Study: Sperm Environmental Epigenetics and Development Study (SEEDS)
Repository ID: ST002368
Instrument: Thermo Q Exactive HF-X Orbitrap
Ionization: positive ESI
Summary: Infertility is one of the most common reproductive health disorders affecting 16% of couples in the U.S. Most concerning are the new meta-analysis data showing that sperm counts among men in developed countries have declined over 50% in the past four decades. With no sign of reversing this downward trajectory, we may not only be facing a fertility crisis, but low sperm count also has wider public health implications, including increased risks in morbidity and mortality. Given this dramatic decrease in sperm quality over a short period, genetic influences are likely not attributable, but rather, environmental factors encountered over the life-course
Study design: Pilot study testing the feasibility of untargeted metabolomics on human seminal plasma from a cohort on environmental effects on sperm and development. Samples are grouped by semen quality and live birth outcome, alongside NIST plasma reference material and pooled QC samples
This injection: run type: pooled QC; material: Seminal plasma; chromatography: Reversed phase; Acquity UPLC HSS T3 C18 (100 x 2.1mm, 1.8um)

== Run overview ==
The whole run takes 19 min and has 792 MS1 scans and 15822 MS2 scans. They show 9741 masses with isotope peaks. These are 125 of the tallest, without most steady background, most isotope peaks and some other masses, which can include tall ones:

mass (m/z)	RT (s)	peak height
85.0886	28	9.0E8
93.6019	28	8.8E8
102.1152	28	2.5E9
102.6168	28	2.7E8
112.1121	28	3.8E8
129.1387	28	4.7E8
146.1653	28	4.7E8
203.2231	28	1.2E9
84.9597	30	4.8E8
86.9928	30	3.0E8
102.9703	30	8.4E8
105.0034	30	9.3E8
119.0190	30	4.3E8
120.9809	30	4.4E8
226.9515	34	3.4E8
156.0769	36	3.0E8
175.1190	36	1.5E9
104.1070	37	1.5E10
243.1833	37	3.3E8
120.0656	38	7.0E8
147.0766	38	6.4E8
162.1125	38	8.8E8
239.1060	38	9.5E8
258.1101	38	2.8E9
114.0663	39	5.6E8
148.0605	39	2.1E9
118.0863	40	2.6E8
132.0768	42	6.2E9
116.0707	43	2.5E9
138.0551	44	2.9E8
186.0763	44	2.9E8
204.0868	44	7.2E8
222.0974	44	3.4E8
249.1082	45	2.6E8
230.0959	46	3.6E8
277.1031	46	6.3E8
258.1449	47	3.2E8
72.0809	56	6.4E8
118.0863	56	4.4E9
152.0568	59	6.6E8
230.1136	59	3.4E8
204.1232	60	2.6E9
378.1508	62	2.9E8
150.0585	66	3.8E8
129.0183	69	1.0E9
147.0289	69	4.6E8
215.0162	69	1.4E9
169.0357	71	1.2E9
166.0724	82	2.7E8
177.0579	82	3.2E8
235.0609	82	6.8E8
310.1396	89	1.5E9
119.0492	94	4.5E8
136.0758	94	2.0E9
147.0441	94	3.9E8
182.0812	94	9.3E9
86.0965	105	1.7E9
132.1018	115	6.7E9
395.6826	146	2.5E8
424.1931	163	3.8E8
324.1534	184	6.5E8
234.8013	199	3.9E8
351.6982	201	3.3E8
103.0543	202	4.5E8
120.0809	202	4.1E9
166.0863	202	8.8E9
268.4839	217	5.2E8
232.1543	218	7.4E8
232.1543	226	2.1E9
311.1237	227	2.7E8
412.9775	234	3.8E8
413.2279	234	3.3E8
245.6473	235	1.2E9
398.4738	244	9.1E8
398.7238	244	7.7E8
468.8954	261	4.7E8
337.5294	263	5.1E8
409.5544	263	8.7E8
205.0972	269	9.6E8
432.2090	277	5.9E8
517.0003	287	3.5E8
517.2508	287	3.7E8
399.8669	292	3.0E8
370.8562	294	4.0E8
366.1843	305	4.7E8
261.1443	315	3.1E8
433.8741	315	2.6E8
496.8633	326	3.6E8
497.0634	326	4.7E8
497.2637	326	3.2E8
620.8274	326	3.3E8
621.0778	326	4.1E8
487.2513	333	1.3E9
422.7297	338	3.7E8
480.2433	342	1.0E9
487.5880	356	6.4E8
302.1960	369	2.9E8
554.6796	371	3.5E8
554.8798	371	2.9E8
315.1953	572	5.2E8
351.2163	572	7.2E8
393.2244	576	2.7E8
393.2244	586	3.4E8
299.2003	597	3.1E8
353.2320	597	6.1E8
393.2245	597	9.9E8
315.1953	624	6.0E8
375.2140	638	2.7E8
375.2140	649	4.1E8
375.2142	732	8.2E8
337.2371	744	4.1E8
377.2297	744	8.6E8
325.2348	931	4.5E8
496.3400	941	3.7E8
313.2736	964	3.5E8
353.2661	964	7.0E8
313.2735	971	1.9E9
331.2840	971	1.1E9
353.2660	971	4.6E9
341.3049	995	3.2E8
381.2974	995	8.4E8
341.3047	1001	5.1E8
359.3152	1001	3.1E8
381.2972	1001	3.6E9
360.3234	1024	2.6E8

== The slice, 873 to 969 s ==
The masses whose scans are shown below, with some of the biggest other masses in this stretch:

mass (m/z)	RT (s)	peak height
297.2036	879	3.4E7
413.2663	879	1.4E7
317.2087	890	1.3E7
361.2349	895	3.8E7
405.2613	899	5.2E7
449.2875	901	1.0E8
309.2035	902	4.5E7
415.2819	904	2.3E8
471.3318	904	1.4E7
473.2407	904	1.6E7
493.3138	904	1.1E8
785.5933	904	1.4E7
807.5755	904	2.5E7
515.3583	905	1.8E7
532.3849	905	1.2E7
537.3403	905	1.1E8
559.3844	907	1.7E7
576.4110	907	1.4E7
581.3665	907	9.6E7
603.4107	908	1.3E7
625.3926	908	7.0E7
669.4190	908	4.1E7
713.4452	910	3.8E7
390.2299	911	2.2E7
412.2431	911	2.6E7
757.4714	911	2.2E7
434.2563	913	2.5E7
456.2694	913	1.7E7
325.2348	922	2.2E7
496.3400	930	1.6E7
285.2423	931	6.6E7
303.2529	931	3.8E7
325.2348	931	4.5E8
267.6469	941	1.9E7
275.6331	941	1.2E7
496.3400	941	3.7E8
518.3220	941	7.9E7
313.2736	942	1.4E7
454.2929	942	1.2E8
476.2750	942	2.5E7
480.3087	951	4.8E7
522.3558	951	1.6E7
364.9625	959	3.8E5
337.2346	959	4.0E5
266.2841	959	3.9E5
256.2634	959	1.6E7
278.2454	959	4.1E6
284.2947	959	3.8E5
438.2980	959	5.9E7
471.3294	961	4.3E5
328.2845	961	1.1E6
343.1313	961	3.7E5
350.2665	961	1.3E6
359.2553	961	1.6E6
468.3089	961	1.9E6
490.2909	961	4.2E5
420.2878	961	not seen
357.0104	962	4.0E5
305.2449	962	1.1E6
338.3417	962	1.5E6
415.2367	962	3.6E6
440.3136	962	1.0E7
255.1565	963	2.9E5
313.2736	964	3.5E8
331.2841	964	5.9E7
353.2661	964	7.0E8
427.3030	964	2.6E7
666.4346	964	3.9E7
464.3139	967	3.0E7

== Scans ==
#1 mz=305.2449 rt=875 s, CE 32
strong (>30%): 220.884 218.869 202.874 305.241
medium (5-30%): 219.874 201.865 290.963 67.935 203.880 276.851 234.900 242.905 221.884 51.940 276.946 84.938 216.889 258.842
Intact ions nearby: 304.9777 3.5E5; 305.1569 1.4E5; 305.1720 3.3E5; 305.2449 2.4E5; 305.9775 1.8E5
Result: Ion formula C18H34NaO2+; adduct and structure open. This ion alone may not settle the call. Some main peaks are unassigned, so the spectrum may be mixed. The spectrum may be mixed.

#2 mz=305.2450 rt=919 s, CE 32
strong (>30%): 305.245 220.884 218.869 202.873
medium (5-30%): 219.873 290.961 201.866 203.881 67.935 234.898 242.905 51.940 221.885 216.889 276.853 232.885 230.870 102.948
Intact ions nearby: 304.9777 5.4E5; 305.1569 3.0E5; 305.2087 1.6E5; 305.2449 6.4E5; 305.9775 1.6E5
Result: Ion formula C18H34NaO2+; adduct and structure open. This ion alone may not settle the call. Some main peaks are unassigned, so the spectrum may be mixed. The spectrum may be mixed.

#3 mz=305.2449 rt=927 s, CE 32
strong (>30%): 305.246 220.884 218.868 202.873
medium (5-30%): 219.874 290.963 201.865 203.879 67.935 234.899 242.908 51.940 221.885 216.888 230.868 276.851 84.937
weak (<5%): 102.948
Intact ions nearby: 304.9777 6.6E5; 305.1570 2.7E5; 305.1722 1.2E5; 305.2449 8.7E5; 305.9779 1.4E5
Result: Ion formula C18H34NaO2+; adduct and structure open. This ion alone may not settle the call. Some main peaks are unassigned, so the spectrum may be mixed. The spectrum may be mixed.

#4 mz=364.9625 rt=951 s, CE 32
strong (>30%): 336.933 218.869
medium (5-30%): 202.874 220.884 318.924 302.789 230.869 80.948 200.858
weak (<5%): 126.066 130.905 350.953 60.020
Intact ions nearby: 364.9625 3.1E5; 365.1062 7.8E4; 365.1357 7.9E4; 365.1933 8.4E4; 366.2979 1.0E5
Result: Reads as inorganic or metal-containing ion. Confidence 0.80. The spectrum may be mixed.

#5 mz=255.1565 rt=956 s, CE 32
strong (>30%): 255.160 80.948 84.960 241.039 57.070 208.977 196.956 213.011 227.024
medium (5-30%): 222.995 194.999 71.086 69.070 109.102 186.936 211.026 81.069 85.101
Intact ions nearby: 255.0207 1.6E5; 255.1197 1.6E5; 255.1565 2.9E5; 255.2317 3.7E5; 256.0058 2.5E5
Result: Small ions: 85.101 C6H13+, 71.086 C5H11+, 69.070 C5H9+, 57.070 C4H9+. No formula scored well. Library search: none. The spectrum may be mixed.

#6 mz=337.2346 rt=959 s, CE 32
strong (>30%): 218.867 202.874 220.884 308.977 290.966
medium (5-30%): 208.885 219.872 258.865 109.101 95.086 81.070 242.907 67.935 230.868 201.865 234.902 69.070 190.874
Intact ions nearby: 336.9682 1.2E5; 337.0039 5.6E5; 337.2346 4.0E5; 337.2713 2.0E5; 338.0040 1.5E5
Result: Small ions: 109.101 C8H13+, 95.086 C7H11+, 81.070 C6H9+, 69.070 C5H9+. No formula scored well. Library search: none. The spectrum may be mixed.

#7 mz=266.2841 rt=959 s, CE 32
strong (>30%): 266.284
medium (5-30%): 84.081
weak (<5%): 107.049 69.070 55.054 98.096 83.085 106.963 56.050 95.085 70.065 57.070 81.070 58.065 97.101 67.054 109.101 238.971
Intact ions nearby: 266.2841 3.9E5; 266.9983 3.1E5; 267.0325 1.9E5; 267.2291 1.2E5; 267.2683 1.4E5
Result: Ion formula C18H36N+; adduct and structure open. May be an in-source fragment. Confidence 0.99.
Peak assignments:
  m/z 55.054 C4H7+
  m/z 56.050 C3H6N+
  m/z 57.070 C4H9+
  m/z 58.065 C3H8N+
  m/z 67.054 C5H7+
  m/z 69.070 C5H9+
  m/z 70.065 C4H8N+
  m/z 81.070 C6H9+
  m/z 83.085 C6H11+
  m/z 84.081 C5H10N+
  m/z 95.085 C7H11+
  m/z 97.101 C7H13+
  m/z 98.096 C6H12N+
  m/z 109.101 C8H13+
  m/z 266.284 precursor

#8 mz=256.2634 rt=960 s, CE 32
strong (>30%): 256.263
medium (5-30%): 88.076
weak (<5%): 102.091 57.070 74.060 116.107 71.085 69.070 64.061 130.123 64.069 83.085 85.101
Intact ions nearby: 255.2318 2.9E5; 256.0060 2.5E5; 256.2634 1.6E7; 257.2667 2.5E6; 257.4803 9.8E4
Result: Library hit: Palmitamide; C16H33NO; [M+H]+; CCCCCCCCCCCCCCCC(N)=O. Branching and double-bond position are not determined by this spectrum. Class: Fatty Acyls.
Peak assignments:
  m/z 57.070 C4H9+
  m/z 69.070 C5H9+
  m/z 71.085 C5H11+
  m/z 74.060 C3H8NO+
  m/z 83.085 C6H11+
  m/z 85.101 C6H13+
  m/z 88.076 C4H10NO+
  m/z 102.091 C5H12NO+
  m/z 116.107 C6H14NO+
  m/z 130.123 C7H16NO+
  m/z 256.263 precursor

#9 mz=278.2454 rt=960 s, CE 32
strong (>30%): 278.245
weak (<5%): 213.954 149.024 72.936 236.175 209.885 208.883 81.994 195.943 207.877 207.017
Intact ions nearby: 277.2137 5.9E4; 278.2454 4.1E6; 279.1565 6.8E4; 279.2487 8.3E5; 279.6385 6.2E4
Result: Appears at about the same time as scan 8, and the two masses fit one molecule, C16H33NO, as [M+H]+ there and [M+Na]+ here. The ion is then C16H33NNaO+.

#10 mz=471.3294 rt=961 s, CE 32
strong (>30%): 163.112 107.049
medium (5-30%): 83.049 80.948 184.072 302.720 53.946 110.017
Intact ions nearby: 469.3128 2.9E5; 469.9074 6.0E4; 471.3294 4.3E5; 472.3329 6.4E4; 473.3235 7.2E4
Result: Small ions: 163.112 C11H15O+, 83.049 C5H7O+. No formula scored well. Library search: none.

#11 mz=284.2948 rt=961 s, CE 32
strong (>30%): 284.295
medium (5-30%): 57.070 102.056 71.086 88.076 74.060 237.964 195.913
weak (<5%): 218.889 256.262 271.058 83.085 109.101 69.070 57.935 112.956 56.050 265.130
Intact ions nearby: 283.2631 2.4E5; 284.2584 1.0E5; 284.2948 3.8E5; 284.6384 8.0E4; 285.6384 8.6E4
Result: Ion formula C18H38NO+; adduct and structure open. May be an in-source fragment. Confidence 0.94.
Peak assignments:
  m/z 56.050 C3H6N+
  m/z 57.070 C4H9+
  m/z 69.070 C5H9+
  m/z 71.086 C5H11+
  m/z 74.060 C3H8NO+
  m/z 83.085 C6H11+
  m/z 88.076 C4H10NO+
  m/z 109.101 C8H13+
  m/z 284.295 precursor

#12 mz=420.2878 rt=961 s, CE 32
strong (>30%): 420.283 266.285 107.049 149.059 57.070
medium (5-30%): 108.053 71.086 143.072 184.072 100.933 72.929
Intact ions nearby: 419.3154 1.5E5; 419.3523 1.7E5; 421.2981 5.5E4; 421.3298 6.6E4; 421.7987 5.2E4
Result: Small ions: 107.049 C7H7O+, 71.086 C5H11+, 57.070 C4H9+. Formula candidates: C21H43NO5P+, score 0.21. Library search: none.

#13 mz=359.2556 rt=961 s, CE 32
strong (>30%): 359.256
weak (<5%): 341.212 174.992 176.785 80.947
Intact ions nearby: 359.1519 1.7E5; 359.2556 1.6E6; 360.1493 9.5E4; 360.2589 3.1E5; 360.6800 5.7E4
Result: Ion formula C21H36NaO3+; adduct and structure open. This ion alone may not settle the call.

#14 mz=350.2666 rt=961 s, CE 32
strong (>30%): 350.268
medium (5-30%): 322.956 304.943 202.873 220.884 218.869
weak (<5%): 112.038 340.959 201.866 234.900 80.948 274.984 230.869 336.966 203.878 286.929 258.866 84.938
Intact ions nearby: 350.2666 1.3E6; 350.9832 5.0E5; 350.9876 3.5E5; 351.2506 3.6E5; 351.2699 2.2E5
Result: Ion formula C19H37NNaO3+; adduct and structure open. This ion alone may not settle the call.

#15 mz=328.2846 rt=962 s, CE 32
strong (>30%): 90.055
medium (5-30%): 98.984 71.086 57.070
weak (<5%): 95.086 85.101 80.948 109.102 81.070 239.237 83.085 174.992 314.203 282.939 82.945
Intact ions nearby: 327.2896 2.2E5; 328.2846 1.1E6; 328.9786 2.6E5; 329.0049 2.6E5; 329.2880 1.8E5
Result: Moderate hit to Ala-C16:0, O=C(CCCCCCCCCCCCCCC)NC(C)C(=O)O; C19H37NO3 as [M+H]+. The formula is firmer than the structure. Chain isomers are possible.
Peak assignments:
  m/z 57.070 C4H9+
  m/z 71.086 C5H11+
  m/z 81.070 C6H9+
  m/z 83.085 C6H11+
  m/z 85.101 C6H13+
  m/z 90.055 C3H8NO2+
  m/z 95.086 C7H11+
  m/z 109.102 C8H13+

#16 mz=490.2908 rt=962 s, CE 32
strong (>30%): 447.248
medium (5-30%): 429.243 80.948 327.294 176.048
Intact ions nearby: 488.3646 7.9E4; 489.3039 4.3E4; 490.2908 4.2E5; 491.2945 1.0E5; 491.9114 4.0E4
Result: Tentatively the lipid LPE 17:0 (C22H46NO7P, [M+Na]+). Confidence 0.54.
Peak assignments:
  m/z 447.248 C20H41NaO7P+ (loss of C2H5N)

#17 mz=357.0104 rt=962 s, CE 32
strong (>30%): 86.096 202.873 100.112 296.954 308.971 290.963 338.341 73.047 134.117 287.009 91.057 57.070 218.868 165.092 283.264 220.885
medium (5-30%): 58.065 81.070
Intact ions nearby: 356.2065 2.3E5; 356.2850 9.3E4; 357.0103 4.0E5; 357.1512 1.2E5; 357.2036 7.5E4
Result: Reads as inorganic or metal-containing ion. This scan alone may not settle the call. Confidence 0.78.

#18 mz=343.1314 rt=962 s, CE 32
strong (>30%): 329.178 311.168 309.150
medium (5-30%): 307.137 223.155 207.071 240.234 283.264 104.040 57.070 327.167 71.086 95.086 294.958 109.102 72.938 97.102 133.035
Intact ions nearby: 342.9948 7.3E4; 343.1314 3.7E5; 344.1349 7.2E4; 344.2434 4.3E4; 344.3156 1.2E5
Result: Small ions: 109.102 C8H13+, 97.102 C7H13+, 95.086 C7H11+, 71.086 C5H11+, 57.070 C4H9+. No formula scored well. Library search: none.

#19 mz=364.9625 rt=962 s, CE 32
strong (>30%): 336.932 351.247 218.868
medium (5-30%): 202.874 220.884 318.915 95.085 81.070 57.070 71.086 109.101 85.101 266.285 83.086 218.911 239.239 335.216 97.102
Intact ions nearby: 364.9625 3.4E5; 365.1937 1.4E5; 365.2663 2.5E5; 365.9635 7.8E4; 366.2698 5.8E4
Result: Reads as inorganic or metal-containing ion. This scan alone may not settle the call. Confidence 0.78. The spectrum may be mixed.

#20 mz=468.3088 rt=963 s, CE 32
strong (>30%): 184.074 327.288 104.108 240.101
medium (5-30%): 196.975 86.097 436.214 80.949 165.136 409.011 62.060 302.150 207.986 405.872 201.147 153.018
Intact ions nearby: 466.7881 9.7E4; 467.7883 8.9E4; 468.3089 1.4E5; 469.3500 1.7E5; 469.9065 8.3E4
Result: Appears at about the same time as scan 16, and the two masses fit one molecule, C22H46NO7P, as [M+Na]+ there and [M+H]+ here. So this ion is probably C22H47NO7P+.
Peak assignments:
  m/z 62.060 C2H8NO+
  m/z 86.097 C5H12N+
  m/z 104.108 C5H14NO+
  m/z 153.018 C7H5O4+
  m/z 184.074 C5H15NO4P+
  m/z 240.101 C8H19NO5P+

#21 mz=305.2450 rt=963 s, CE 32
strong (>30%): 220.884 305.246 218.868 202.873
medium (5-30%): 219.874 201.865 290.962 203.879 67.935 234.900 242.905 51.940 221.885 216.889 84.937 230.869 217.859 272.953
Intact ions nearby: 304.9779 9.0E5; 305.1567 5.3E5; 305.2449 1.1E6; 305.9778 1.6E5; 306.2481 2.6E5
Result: Ion formula C18H34NaO2+; adduct and structure open. This ion alone may not settle the call. Some main peaks are unassigned, so the spectrum may be mixed. The spectrum may be mixed.

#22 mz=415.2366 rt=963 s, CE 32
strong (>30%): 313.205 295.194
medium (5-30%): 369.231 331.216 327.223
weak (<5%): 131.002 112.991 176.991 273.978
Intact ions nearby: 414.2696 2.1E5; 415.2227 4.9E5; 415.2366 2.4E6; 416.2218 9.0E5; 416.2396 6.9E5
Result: Neutral losses: CH2O2 to 369.231. Formula candidates: C18H41O6P2+, score 0.31. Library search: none.

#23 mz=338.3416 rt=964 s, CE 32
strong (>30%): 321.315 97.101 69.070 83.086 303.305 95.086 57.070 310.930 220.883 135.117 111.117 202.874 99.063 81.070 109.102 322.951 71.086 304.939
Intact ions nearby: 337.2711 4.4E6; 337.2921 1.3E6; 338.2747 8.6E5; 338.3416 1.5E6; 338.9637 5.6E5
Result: C22H44NO+; most likely C22H43NO as [M+H]+. No structure assigned. Confidence 0.91. Class: Fatty Acyls. The spectrum may be mixed.
Peak assignments:
  m/z 57.070 C4H9+
  m/z 69.070 C5H9+
  m/z 71.086 C5H11+
  m/z 81.070 C6H9+
  m/z 83.086 C6H11+
  m/z 95.086 C7H11+
  m/z 97.101 C7H13+
  m/z 109.102 C8H13+
  m/z 111.117 C8H15+
  m/z 135.117 C10H15+
  m/z 303.305 C22H39+ (loss of H2O + NH3)
  m/z 321.315 C22H41O+ (loss of NH3)

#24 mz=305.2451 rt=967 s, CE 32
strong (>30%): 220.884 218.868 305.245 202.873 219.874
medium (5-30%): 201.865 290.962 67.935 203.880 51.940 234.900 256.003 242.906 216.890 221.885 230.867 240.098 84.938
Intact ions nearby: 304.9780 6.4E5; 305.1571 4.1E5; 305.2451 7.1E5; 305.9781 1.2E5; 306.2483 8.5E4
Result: Ion formula C18H34NaO2+; adduct and structure open. This ion alone may not settle the call. Some main peaks are unassigned, so the spectrum may be mixed. The spectrum may be mixed.

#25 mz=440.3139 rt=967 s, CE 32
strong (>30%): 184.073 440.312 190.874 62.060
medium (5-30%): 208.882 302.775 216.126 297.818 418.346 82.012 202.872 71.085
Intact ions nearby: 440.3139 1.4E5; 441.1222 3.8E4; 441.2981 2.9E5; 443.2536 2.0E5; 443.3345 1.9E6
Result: Tentative composition C21H47NO6P+.

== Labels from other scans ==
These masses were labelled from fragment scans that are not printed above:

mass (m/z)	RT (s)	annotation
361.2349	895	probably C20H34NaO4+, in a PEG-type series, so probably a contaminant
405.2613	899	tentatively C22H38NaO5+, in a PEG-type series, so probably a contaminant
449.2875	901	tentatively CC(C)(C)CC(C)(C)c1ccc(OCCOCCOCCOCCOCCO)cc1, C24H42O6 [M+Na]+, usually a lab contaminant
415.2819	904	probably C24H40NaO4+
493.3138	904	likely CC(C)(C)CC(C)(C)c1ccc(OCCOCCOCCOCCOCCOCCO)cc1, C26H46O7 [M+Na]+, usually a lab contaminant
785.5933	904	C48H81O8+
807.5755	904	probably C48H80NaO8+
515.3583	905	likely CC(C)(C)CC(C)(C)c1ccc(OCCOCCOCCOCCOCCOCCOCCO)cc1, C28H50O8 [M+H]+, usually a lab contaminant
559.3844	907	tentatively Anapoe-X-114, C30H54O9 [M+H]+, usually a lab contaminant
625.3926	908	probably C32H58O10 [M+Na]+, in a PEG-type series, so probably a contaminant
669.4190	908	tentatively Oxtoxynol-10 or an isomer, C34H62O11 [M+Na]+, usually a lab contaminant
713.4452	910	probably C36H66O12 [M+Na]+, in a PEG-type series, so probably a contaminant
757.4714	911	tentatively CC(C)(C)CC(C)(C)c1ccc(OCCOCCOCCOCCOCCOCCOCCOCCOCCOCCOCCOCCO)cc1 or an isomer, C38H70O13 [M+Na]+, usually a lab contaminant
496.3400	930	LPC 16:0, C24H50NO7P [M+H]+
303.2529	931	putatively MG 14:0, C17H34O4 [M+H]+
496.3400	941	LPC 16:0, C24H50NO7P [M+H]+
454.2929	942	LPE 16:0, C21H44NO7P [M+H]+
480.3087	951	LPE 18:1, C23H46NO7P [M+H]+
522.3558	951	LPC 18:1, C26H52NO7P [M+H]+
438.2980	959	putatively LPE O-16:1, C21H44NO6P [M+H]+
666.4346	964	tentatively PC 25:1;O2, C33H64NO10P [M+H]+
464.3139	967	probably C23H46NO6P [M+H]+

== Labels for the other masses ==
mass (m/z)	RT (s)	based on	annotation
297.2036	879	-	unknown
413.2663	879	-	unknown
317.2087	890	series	likely an ethoxylated polymer, in a series 44.026 Da apart in neutral mass
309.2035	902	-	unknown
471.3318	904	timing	probably [M+H]+ of the molecule that gives 493.3138 (C26H46O7), usually a lab contaminant
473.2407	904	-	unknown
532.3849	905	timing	probably [M+NH4]+ of the molecule that gives 515.3583 (C28H50O8), usually a lab contaminant
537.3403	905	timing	probably [M+Na]+ of the molecule that gives 515.3583 (C28H50O8), usually a lab contaminant
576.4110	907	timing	probably [M+NH4]+ of the molecule that gives 559.3844 (tentatively Anapoe-X-114), usually a lab contaminant
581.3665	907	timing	probably [M+Na]+ of the molecule that gives 559.3844 (tentatively Anapoe-X-114), usually a lab contaminant
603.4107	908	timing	probably [M+H]+ of the molecule that gives 625.3926 (C32H58O10), in a PEG-type series, so probably a contaminant
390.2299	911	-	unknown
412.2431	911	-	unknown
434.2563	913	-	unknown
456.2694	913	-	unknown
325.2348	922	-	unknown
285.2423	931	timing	probably [M+H-H2O]+ of the molecule that gives 303.2529 (putatively MG 14:0)
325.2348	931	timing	probably [M+Na]+ of the molecule that gives 303.2529 (putatively MG 14:0)
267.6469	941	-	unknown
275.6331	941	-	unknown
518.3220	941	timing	probably [M+Na]+ of the molecule that gives 496.3400 (LPC 16:0)
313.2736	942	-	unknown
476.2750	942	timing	probably [M+Na]+ of the molecule that gives 454.2929 (LPE 16:0)
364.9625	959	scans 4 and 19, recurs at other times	probably an inorganic or metal-containing ion (perhaps background, or a peak's tail)
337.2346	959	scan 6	unknown
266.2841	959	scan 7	C18H36N+
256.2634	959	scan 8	putatively Palmitamide or an isomer, C16H33NO [M+H]+, usually a lab contaminant
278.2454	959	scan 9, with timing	probably [M+Na]+ of the molecule that gives 256.2634 (putatively Palmitamide or an isomer), usually a lab contaminant
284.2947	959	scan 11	C18H38NO+
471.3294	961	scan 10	unknown
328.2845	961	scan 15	tentatively Ala-C16:0 or an isomer, C19H37NO3 [M+H]+
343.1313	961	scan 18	unknown
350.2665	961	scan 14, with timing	probably [M+Na]+ of the molecule that gives 328.2845 (tentatively Ala-C16:0 or an isomer)
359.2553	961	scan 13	probably C21H36NaO3+
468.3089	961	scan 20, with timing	probably [M+H]+ of the molecule that gives 490.2909 (tentatively LPE 17:0)
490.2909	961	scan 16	tentatively LPE 17:0, C22H46NO7P [M+Na]+
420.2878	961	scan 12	unknown
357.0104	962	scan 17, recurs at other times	probably an inorganic or metal-containing ion (perhaps background, or a peak's tail)
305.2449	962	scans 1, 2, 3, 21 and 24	probably C18H34NaO2+ (the spectrum may be mixed)
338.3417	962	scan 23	probably C22H43NO [M+H]+ (the spectrum may be mixed)
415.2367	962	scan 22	unknown
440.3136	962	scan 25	tentatively C21H47NO6P+
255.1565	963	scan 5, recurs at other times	unknown (perhaps background, or a peak's tail)
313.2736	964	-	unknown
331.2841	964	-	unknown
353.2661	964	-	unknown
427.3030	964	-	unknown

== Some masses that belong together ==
- At 904 s, 2 masses probably come from one molecule, likely CC(C)(C)CC(C)(C)c1ccc(OCCOCCOCCOCCOCCOCCO)cc1 (C26H46O7), usually a lab contaminant: 493.3138 [M+Na]+ and 471.3318 [M+H]+.
- At 905 s, 3 masses probably come from one molecule, likely CC(C)(C)CC(C)(C)c1ccc(OCCOCCOCCOCCOCCOCCOCCO)cc1 (C28H50O8), usually a lab contaminant: 515.3583 [M+H]+, 537.3403 [M+Na]+ and 532.3849 [M+NH4]+.
- At 907 s, 3 masses probably come from one molecule, tentatively Anapoe-X-114 (C30H54O9), usually a lab contaminant: 559.3844 [M+H]+, 581.3665 [M+Na]+ and 576.4110 [M+NH4]+.
- At 908 s, 2 masses probably come from one molecule, C32H58O10, in a PEG-type series, so probably a contaminant: 625.3926 [M+Na]+ and 603.4107 [M+H]+.
- At 931 s, 3 masses probably come from one molecule, putatively MG 14:0 (C17H34O4): 303.2529 [M+H]+, 325.2348 [M+Na]+ and 285.2423 [M+H-H2O]+.
- At 941 s, 2 masses probably come from one molecule, LPC 16:0 (C24H50NO7P): 496.3400 [M+H]+ and 518.3220 [M+Na]+.
- At 942 s, 2 masses probably come from one molecule, LPE 16:0 (C21H44NO7P): 454.2929 [M+H]+ and 476.2750 [M+Na]+.
- At 959 s, 2 masses probably come from one molecule, putatively Palmitamide or an isomer (C16H33NO), usually a lab contaminant: 256.2634 [M+H]+ and 278.2454 [M+Na]+.
- At 961 s, 2 masses probably come from one molecule, tentatively Ala-C16:0 or an isomer (C19H37NO3): 328.2845 [M+H]+ and 350.2665 [M+Na]+.
- At 961 s, 2 masses probably come from one molecule, tentatively LPE 17:0 (C22H46NO7P): 490.2909 [M+Na]+ and 468.3089 [M+H]+.